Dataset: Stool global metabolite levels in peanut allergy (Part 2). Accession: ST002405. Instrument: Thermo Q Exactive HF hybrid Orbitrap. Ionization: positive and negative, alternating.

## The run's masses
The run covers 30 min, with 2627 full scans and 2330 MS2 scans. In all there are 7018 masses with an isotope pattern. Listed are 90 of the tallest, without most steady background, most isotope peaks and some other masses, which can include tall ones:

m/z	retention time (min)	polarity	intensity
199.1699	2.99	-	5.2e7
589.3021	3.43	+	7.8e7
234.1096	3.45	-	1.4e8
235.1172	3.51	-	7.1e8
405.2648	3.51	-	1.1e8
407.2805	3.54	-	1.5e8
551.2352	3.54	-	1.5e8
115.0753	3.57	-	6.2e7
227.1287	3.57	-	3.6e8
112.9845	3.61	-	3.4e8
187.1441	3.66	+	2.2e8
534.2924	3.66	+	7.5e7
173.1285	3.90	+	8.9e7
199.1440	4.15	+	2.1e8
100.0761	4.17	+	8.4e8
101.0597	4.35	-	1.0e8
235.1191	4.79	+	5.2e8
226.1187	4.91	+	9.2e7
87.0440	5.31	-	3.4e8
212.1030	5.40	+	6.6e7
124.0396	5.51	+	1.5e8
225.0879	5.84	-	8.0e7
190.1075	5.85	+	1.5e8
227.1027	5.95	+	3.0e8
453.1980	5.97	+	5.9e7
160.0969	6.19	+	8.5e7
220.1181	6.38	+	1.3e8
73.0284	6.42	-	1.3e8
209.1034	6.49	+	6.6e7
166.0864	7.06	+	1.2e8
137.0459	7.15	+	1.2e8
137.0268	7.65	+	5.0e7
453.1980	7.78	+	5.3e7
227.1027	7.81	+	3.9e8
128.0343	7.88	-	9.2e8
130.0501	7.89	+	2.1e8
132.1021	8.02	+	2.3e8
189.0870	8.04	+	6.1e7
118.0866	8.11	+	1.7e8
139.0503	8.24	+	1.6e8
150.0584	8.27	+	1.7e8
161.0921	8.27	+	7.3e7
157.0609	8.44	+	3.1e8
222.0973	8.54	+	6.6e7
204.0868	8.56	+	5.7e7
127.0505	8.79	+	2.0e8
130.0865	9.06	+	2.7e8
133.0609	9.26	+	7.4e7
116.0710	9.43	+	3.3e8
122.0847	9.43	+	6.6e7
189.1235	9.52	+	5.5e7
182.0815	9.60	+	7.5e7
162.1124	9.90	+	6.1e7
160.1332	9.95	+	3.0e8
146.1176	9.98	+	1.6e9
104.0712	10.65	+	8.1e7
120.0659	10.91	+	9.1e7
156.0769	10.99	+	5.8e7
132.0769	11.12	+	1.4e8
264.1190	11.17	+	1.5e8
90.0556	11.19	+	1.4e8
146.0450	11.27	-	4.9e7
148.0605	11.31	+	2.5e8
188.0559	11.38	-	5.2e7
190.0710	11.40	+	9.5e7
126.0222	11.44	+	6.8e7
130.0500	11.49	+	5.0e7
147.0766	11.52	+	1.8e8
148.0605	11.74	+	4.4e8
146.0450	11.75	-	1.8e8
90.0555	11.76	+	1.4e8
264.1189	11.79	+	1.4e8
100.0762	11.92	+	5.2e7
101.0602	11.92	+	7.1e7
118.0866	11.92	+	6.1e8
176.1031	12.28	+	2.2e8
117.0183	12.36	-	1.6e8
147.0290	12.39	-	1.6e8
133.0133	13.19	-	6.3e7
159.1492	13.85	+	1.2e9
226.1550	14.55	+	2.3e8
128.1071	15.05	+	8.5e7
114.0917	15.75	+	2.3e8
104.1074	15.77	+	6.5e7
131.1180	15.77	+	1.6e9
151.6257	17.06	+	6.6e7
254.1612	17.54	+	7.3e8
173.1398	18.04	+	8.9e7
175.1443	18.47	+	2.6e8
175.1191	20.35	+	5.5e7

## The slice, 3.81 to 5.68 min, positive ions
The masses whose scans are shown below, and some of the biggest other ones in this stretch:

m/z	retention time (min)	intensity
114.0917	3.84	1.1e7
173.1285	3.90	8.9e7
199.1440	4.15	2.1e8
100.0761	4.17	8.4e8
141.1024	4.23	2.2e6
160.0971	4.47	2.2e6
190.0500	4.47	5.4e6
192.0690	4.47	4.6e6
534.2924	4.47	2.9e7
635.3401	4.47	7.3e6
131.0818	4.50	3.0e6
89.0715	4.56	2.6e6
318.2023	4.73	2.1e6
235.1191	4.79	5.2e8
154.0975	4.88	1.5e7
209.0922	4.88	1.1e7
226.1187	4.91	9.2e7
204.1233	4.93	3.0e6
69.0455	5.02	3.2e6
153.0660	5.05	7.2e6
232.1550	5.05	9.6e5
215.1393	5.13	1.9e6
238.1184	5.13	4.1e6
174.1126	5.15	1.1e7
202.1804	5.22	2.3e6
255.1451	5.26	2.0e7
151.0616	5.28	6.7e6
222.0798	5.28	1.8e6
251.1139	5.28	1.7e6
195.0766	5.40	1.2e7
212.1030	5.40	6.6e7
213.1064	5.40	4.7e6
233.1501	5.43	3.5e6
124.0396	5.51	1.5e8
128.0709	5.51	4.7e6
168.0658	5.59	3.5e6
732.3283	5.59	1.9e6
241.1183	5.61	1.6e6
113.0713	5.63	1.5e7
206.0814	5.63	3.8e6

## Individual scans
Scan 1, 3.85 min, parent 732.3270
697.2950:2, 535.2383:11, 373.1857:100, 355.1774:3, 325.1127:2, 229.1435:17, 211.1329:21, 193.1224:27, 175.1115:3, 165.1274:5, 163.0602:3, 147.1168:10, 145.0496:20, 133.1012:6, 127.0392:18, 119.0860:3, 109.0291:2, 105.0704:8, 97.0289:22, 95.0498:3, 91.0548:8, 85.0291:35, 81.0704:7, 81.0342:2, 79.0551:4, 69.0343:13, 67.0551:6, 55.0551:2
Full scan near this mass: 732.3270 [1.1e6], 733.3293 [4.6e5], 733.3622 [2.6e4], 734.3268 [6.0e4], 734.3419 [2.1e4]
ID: Likely formula C30H50O19 ([M+NH4]+, ion C30H54NO19+).
Annotated peaks:
  67.0551 C5H7+
  69.0343 C4H5O+
  79.0551 C6H7+
  81.0704 C6H9+
  85.0291 C4H5O2+
  91.0548 C7H7+
  97.0289 C5H5O2+
  105.0704 C8H9+
  127.0392 C6H7O3+
  133.1012 C10H13+
  145.0496 C6H9O4+
  147.1168 C11H15+
  165.1274 C11H17O+
  193.1224 C12H17O2+
  211.1329 C12H19O3+
  229.1435 C12H21O4+
  373.1857 C18H29O8+
  535.2383 C24H39O13+

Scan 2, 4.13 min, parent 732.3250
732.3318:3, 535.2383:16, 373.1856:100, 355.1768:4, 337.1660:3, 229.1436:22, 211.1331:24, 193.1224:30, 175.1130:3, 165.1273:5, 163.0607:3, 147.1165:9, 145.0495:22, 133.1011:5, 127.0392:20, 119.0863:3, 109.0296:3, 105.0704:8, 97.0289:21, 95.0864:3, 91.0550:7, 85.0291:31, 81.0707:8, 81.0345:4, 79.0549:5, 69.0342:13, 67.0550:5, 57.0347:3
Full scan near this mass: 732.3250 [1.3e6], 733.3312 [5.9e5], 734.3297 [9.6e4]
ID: Likely formula C30H50O19 ([M+NH4]+, ion C30H54NO19+).
Annotated peaks:
  67.0550 C5H7+
  69.0342 C4H5O+
  79.0549 C6H7+
  81.0345 C5H5O+
  81.0707 C6H9+
  85.0291 C4H5O2+
  91.0550 C7H7+
  97.0289 C5H5O2+
  105.0704 C8H9+
  127.0392 C6H7O3+
  133.1011 C10H13+
  145.0495 C6H9O4+
  147.1165 C11H15+
  165.1273 C11H17O+
  193.1224 C12H17O2+
  211.1331 C12H19O3+
  229.1436 C12H21O4+
  373.1856 C18H29O8+
  535.2383 C24H39O13+
  732.3318 precursor

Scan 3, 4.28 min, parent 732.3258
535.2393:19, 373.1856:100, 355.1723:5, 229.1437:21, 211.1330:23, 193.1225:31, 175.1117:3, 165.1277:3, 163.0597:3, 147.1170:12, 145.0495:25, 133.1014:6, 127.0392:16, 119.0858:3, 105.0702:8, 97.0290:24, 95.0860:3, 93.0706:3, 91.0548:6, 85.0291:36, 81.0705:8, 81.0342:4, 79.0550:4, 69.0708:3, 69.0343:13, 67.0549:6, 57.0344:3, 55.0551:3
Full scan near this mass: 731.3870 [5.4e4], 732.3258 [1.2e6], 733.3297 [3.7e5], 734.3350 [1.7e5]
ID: Likely formula C30H50O19 ([M+NH4]+, ion C30H54NO19+).
Annotated peaks:
  67.0549 C5H7+
  69.0343 C4H5O+
  79.0550 C6H7+
  81.0342 C5H5O+
  81.0705 C6H9+
  85.0291 C4H5O2+
  91.0548 C7H7+
  97.0290 C5H5O2+
  105.0702 C8H9+
  127.0392 C6H7O3+
  133.1014 C10H13+
  145.0495 C6H9O4+
  147.1170 C11H15+
  193.1225 C12H17O2+
  211.1330 C12H19O3+
  229.1437 C12H21O4+
  373.1856 C18H29O8+
  535.2393 C24H39O13+

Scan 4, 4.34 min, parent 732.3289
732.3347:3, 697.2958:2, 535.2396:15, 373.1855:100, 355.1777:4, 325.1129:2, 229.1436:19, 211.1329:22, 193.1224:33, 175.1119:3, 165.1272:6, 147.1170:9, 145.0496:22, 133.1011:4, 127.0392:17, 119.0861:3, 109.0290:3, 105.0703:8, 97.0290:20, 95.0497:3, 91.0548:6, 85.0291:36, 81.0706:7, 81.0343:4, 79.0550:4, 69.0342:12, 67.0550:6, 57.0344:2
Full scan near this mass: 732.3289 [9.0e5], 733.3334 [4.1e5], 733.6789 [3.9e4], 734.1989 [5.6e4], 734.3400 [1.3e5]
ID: Likely formula C30H50O19 ([M+NH4]+, ion C30H54NO19+).
Annotated peaks:
  67.0550 C5H7+
  69.0342 C4H5O+
  79.0550 C6H7+
  81.0343 C5H5O+
  81.0706 C6H9+
  85.0291 C4H5O2+
  91.0548 C7H7+
  97.0290 C5H5O2+
  105.0703 C8H9+
  127.0392 C6H7O3+
  133.1011 C10H13+
  145.0496 C6H9O4+
  147.1170 C11H15+
  165.1272 C11H17O+
  193.1224 C12H17O2+
  211.1329 C12H19O3+
  229.1436 C12H21O4+
  373.1855 C18H29O8+
  535.2396 C24H39O13+
  732.3347 precursor

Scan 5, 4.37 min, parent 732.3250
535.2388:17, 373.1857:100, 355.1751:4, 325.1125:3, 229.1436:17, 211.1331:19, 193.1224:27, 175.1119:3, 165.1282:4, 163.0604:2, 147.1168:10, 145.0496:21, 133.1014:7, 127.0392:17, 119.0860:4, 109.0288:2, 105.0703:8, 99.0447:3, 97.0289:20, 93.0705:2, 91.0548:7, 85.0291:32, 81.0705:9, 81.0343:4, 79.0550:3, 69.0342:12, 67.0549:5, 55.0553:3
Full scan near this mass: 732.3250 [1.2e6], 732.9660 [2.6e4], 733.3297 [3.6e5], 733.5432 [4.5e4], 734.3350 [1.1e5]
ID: Likely formula C30H50O19 ([M+NH4]+, ion C30H54NO19+).
Annotated peaks:
  67.0549 C5H7+
  69.0342 C4H5O+
  81.0343 C5H5O+
  81.0705 C6H9+
  85.0291 C4H5O2+
  91.0548 C7H7+
  97.0289 C5H5O2+
  105.0703 C8H9+
  127.0392 C6H7O3+
  133.1014 C10H13+
  145.0496 C6H9O4+
  147.1168 C11H15+
  193.1224 C12H17O2+
  211.1331 C12H19O3+
  229.1436 C12H21O4+
  355.1751 C18H27O7+
  373.1857 C18H29O8+
  535.2388 C24H39O13+

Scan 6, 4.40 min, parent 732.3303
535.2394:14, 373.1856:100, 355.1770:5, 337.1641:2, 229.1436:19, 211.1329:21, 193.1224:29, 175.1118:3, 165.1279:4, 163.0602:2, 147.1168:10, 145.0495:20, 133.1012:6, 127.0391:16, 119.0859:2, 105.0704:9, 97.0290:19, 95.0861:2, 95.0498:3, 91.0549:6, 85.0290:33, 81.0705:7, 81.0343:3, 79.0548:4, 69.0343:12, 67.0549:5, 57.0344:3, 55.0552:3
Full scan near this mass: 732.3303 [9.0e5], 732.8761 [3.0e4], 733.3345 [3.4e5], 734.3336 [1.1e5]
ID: Likely formula C30H50O19 ([M+NH4]+, ion C30H54NO19+).
Annotated peaks:
  67.0549 C5H7+
  69.0343 C4H5O+
  79.0548 C6H7+
  81.0705 C6H9+
  85.0290 C4H5O2+
  91.0549 C7H7+
  97.0290 C5H5O2+
  105.0704 C8H9+
  127.0391 C6H7O3+
  133.1012 C10H13+
  145.0495 C6H9O4+
  147.1168 C11H15+
  165.1279 C11H17O+
  193.1224 C12H17O2+
  211.1329 C12H19O3+
  229.1436 C12H21O4+
  355.1770 C18H27O7+
  373.1856 C18H29O8+
  535.2394 C24H39O13+

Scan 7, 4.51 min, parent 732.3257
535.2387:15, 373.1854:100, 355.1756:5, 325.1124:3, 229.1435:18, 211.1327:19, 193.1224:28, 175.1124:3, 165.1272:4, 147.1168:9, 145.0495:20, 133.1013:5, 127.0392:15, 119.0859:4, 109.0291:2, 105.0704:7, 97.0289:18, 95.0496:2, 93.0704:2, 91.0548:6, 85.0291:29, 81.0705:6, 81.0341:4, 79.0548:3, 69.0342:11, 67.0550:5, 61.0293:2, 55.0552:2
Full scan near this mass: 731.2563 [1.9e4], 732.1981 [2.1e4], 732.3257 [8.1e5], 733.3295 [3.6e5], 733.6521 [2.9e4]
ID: Likely formula C30H50O19 ([M+NH4]+, ion C30H54NO19+).
Annotated peaks:
  67.0550 C5H7+
  69.0342 C4H5O+
  81.0705 C6H9+
  85.0291 C4H5O2+
  91.0548 C7H7+
  97.0289 C5H5O2+
  105.0704 C8H9+
  127.0392 C6H7O3+
  133.1013 C10H13+
  145.0495 C6H9O4+
  147.1168 C11H15+
  193.1224 C12H17O2+
  211.1327 C12H19O3+
  229.1435 C12H21O4+
  355.1756 C18H27O7+
  373.1854 C18H29O8+
  535.2387 C24H39O13+

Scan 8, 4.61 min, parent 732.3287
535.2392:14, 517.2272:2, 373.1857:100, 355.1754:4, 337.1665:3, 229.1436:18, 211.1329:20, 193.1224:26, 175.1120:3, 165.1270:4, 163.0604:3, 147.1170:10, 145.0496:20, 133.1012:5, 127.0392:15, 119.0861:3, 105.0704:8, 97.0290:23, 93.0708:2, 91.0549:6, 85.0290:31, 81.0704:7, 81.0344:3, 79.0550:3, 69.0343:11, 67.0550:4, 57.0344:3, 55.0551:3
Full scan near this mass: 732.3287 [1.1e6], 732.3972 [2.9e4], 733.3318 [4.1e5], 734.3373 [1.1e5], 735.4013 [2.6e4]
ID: Likely formula C30H50O19 ([M+NH4]+, ion C30H54NO19+).
Annotated peaks:
  67.0550 C5H7+
  69.0343 C4H5O+
  81.0704 C6H9+
  85.0290 C4H5O2+
  91.0549 C7H7+
  97.0290 C5H5O2+
  105.0704 C8H9+
  127.0392 C6H7O3+
  133.1012 C10H13+
  145.0496 C6H9O4+
  147.1170 C11H15+
  193.1224 C12H17O2+
  211.1329 C12H19O3+
  229.1436 C12H21O4+
  373.1857 C18H29O8+
  535.2392 C24H39O13+

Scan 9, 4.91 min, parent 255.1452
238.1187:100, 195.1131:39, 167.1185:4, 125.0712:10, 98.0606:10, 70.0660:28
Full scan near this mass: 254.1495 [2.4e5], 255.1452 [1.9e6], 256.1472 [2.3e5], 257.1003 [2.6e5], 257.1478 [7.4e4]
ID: Likely formula C11H18N4O3 ([M+H]+, ion C11H19N4O3+).
Annotated peaks:
  70.0660 C4H8N+
  98.0606 C5H8NO+
  125.0712 C6H9N2O+
  195.1131 C10H15N2O2+ loss of CH4N2O
  238.1187 C11H16N3O3+ loss of NH3
Ranked candidates for C11H18N4O3 [M+H]+:
  NC(=O)NCCCC1NC(=O)C2CCCN2C1=O (in silico), p=0.20
  other, p=0.80

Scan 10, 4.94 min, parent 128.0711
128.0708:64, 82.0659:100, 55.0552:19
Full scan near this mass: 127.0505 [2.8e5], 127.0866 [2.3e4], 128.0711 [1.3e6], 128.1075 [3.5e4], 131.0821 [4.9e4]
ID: The ion is C6H10NO2+.
Annotated peaks:
  55.0552 C4H7+ loss of C2H3NO2
  82.0659 C5H8N+ loss of CH2O2
  128.0708 precursor
Ranked candidates:
  O=C(O)C1=NCCCC1 as [M+H]+, p=0.16
  Isoguvacine, O=C(O)C1=CCNCC1 as [M+H]+, p=0.07
  O=C(O)C1CCC(O)CN1 as [M+H-H2O]+, p=0.04
  4-Methylene-proline, C=C1CNC(C(=O)O)C1 as [M+H]+, p=0.04
  other, p=0.69

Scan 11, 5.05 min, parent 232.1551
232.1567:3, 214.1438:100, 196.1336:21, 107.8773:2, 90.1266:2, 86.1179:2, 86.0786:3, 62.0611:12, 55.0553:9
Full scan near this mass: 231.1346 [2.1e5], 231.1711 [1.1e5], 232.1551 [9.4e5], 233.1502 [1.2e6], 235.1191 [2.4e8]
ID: Tentative composition C11H22NO4+. The call may need more than this one scan.
Annotated peaks:
  55.0553 C4H7+
  62.0611 C2H8NO+
  196.1336 C11H18NO2+ loss of 2 H2O
  214.1438 C11H20NO3+ loss of H2O
  232.1567 precursor

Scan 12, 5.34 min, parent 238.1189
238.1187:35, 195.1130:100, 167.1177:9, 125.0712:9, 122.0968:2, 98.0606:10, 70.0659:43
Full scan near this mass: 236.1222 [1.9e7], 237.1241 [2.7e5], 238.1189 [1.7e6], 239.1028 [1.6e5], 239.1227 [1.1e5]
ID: The ion is C11H16N3O3+.
Annotated peaks:
  70.0659 C4H8N+
  98.0606 C5H8NO+
  125.0712 C6H9N2O+
  167.1177 C9H15N2O+ loss of C2HNO2
  195.1130 C10H15N2O2+ loss of HNCO
  238.1187 precursor

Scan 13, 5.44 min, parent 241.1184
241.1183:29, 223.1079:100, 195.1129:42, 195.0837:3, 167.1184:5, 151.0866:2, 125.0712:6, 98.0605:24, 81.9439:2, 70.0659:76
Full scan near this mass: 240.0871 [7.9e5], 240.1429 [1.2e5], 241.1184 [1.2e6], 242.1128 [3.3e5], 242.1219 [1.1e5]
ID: Likely formula C11H16N2O4 ([M+H]+, ion C11H17N2O4+). Class: Carboxylic acids and derivatives.
Annotated peaks:
  70.0659 C4H8N+
  98.0605 C5H8NO+
  125.0712 C6H9N2O+
  167.1184 C9H15N2O+ loss of C2H2O3
  195.1129 C10H15N2O2+ loss of CH2O2
  223.1079 C11H15N2O3+ loss of H2O
  241.1183 precursor
Ranked candidates for C11H16N2O4 [M+H]+:
  Matsudipeptide A, CC1OOC(C)N2C(=O)C3CCCN3C(=O)C12, p=0.13
  O=C(O)CCCC1NC(=O)C2CCCN2C1=O (in silico), p=0.09
  O=C1C2CCCN2C(=O)C2(O)CCCC(O)N12 (in silico), p=0.04
  other, p=0.74

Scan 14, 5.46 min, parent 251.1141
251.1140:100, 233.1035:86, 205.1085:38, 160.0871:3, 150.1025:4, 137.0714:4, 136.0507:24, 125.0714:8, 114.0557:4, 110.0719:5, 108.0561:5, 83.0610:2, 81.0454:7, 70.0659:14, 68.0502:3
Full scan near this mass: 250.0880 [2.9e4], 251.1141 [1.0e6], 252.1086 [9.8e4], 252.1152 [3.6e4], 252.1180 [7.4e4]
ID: Likely formula C11H14N4O3 ([M+H]+, ion C11H15N4O3+). Class: Carboxylic acids and derivatives.
Annotated peaks:
  68.0502 C4H6N+
  70.0659 C4H8N+
  81.0454 C4H5N2+
  108.0561 C5H6N3+
  110.0719 C5H8N3+
  114.0557 C5H8NO2+
  125.0714 C6H9N2O+
  136.0507 C6H6N3O+
  137.0714 C7H9N2O+
  150.1025 C8H12N3+
  160.0871 C9H10N3+ loss of C2H5NO3
  205.1085 C10H13N4O+ loss of CH2O2
  233.1035 C11H13N4O2+ loss of H2O
  251.1140 precursor

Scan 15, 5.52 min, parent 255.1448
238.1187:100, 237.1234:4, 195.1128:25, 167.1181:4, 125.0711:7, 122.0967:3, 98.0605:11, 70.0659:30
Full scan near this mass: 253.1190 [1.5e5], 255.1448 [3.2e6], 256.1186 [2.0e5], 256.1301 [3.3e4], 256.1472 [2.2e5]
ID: Likely formula C11H18N4O3 ([M+H]+, ion C11H19N4O3+).
Annotated peaks:
  70.0659 C4H8N+
  98.0605 C5H8NO+
  125.0711 C6H9N2O+
  167.1181 C9H15N2O+ loss of C2H4N2O2
  195.1128 C10H15N2O2+ loss of CH4N2O
  238.1187 C11H16N3O3+ loss of NH3
Ranked candidates for C11H18N4O3 [M+H]+:
  NC(=O)NCCCC1NC(=O)C2CCCN2C1=O (in silico), p=0.20
  other, p=0.80

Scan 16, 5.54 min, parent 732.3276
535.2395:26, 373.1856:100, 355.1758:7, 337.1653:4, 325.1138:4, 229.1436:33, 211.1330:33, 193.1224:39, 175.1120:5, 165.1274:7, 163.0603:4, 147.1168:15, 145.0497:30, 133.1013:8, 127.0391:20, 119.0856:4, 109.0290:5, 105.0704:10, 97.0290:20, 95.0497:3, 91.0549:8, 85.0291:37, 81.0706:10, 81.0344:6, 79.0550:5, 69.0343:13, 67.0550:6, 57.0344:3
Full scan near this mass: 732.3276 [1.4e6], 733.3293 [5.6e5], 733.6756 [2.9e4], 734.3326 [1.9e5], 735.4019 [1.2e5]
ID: Likely formula C30H50O19 ([M+NH4]+, ion C30H54NO19+).
Annotated peaks:
  67.0550 C5H7+
  69.0343 C4H5O+
  79.0550 C6H7+
  81.0344 C5H5O+
  81.0706 C6H9+
  85.0291 C4H5O2+
  91.0549 C7H7+
  97.0290 C5H5O2+
  105.0704 C8H9+
  109.0290 C6H5O2+
  127.0391 C6H7O3+
  133.1013 C10H13+
  145.0497 C6H9O4+
  147.1168 C11H15+
  165.1274 C11H17O+
  175.1120 C12H15O+
  193.1224 C12H17O2+
  211.1330 C12H19O3+
  229.1436 C12H21O4+
  355.1758 C18H27O7+
  373.1856 C18H29O8+
  535.2395 C24H39O13+

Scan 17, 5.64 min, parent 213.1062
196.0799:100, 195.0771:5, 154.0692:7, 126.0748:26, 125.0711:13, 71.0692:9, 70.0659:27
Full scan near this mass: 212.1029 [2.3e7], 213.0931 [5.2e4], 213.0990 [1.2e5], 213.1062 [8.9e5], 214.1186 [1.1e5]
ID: Precursor loses NH3 to 196.0799. Candidate ion formulas, none certain: C10H17N2OS+, score 0.86. If right, neutral C10H16N2OS, [M+H]+. Assuming C10H17N2OS+: fragments: 196.0799 C10H14NOS+, 154.0692 C8H12NS+, 125.0711 C6H9N2O+, 70.0659 C4H8N+.

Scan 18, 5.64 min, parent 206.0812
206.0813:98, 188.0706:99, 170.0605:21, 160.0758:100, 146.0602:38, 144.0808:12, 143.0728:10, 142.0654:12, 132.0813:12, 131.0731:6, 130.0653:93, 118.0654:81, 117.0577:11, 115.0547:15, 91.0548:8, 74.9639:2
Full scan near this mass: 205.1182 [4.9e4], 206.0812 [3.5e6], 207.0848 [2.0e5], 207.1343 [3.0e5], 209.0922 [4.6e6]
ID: Putatively Indolelactic acid (C11H11NO3, [M+H]+): O=C(O)C(O)Cc1c[nH]c2ccccc12. Class: Organoheterocyclic compounds > Indoles and derivatives.
Annotated peaks:
  91.0548 C7H7+
  115.0547 C9H7+ loss of C2H5NO3
  117.0577 C8H7N+•
  118.0654 C8H8N+ from *c1c[nH]c2ccccc12
  130.0653 C9H8N+ indolylmethyl (quinolinium)
  132.0813 C9H10N+ from *Cc1c[nH]c2ccccc12
  142.0654 C10H8N+ loss of CH2O2 + H2O
  143.0728 C10H9N+•
  144.0808 C10H10N+ loss of CH2O3
  146.0602 C9H8NO+ loss of C2H4O2
  160.0758 C10H10NO+ loss of CH2O2
  170.0605 C11H8NO+ loss of 2 H2O
  188.0706 C11H10NO2+ loss of H2O
  206.0813 precursor

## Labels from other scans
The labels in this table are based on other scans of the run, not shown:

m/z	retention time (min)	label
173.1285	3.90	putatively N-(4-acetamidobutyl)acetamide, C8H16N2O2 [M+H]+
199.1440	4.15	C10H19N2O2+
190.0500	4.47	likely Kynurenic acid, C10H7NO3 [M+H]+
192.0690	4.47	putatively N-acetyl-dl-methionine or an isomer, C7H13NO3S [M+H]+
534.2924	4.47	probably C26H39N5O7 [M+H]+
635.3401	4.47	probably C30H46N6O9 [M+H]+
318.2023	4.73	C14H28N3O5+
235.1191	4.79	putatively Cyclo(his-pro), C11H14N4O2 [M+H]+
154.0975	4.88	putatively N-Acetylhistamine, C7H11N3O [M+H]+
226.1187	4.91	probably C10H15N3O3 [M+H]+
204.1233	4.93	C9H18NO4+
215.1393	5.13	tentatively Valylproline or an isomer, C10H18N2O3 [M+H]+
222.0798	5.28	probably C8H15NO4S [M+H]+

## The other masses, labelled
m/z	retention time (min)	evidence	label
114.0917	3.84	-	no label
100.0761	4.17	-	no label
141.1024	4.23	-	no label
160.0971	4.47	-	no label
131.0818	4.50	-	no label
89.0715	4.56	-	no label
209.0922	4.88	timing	probably [M+H-NH3]+ of the molecule that gives 226.1187 (C10H15N3O3)
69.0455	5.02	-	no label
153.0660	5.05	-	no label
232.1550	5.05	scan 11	tentatively C11H22NO4+
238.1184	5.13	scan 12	C11H16N3O3+
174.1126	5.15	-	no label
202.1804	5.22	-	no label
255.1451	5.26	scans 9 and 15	probably C11H18N4O3 [M+H]+
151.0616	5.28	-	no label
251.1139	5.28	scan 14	probably C11H14N4O3 [M+H]+
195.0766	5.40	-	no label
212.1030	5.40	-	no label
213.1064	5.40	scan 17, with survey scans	probably an isotope peak of 212.1030
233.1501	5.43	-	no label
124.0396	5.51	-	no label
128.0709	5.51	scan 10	C6H10NO2+
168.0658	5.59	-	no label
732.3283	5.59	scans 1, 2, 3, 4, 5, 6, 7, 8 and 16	probably C30H50O19 [M+NH4]+
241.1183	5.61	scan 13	probably C11H16N2O4 [M+H]+
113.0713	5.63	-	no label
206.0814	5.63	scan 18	putatively Indolelactic acid, C11H11NO3 [M+H]+

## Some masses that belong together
- At 4.91 min, 2 masses probably come from one molecule, C10H15N3O3: 226.1187 [M+H]+ and 209.0922 [M+H-NH3]+.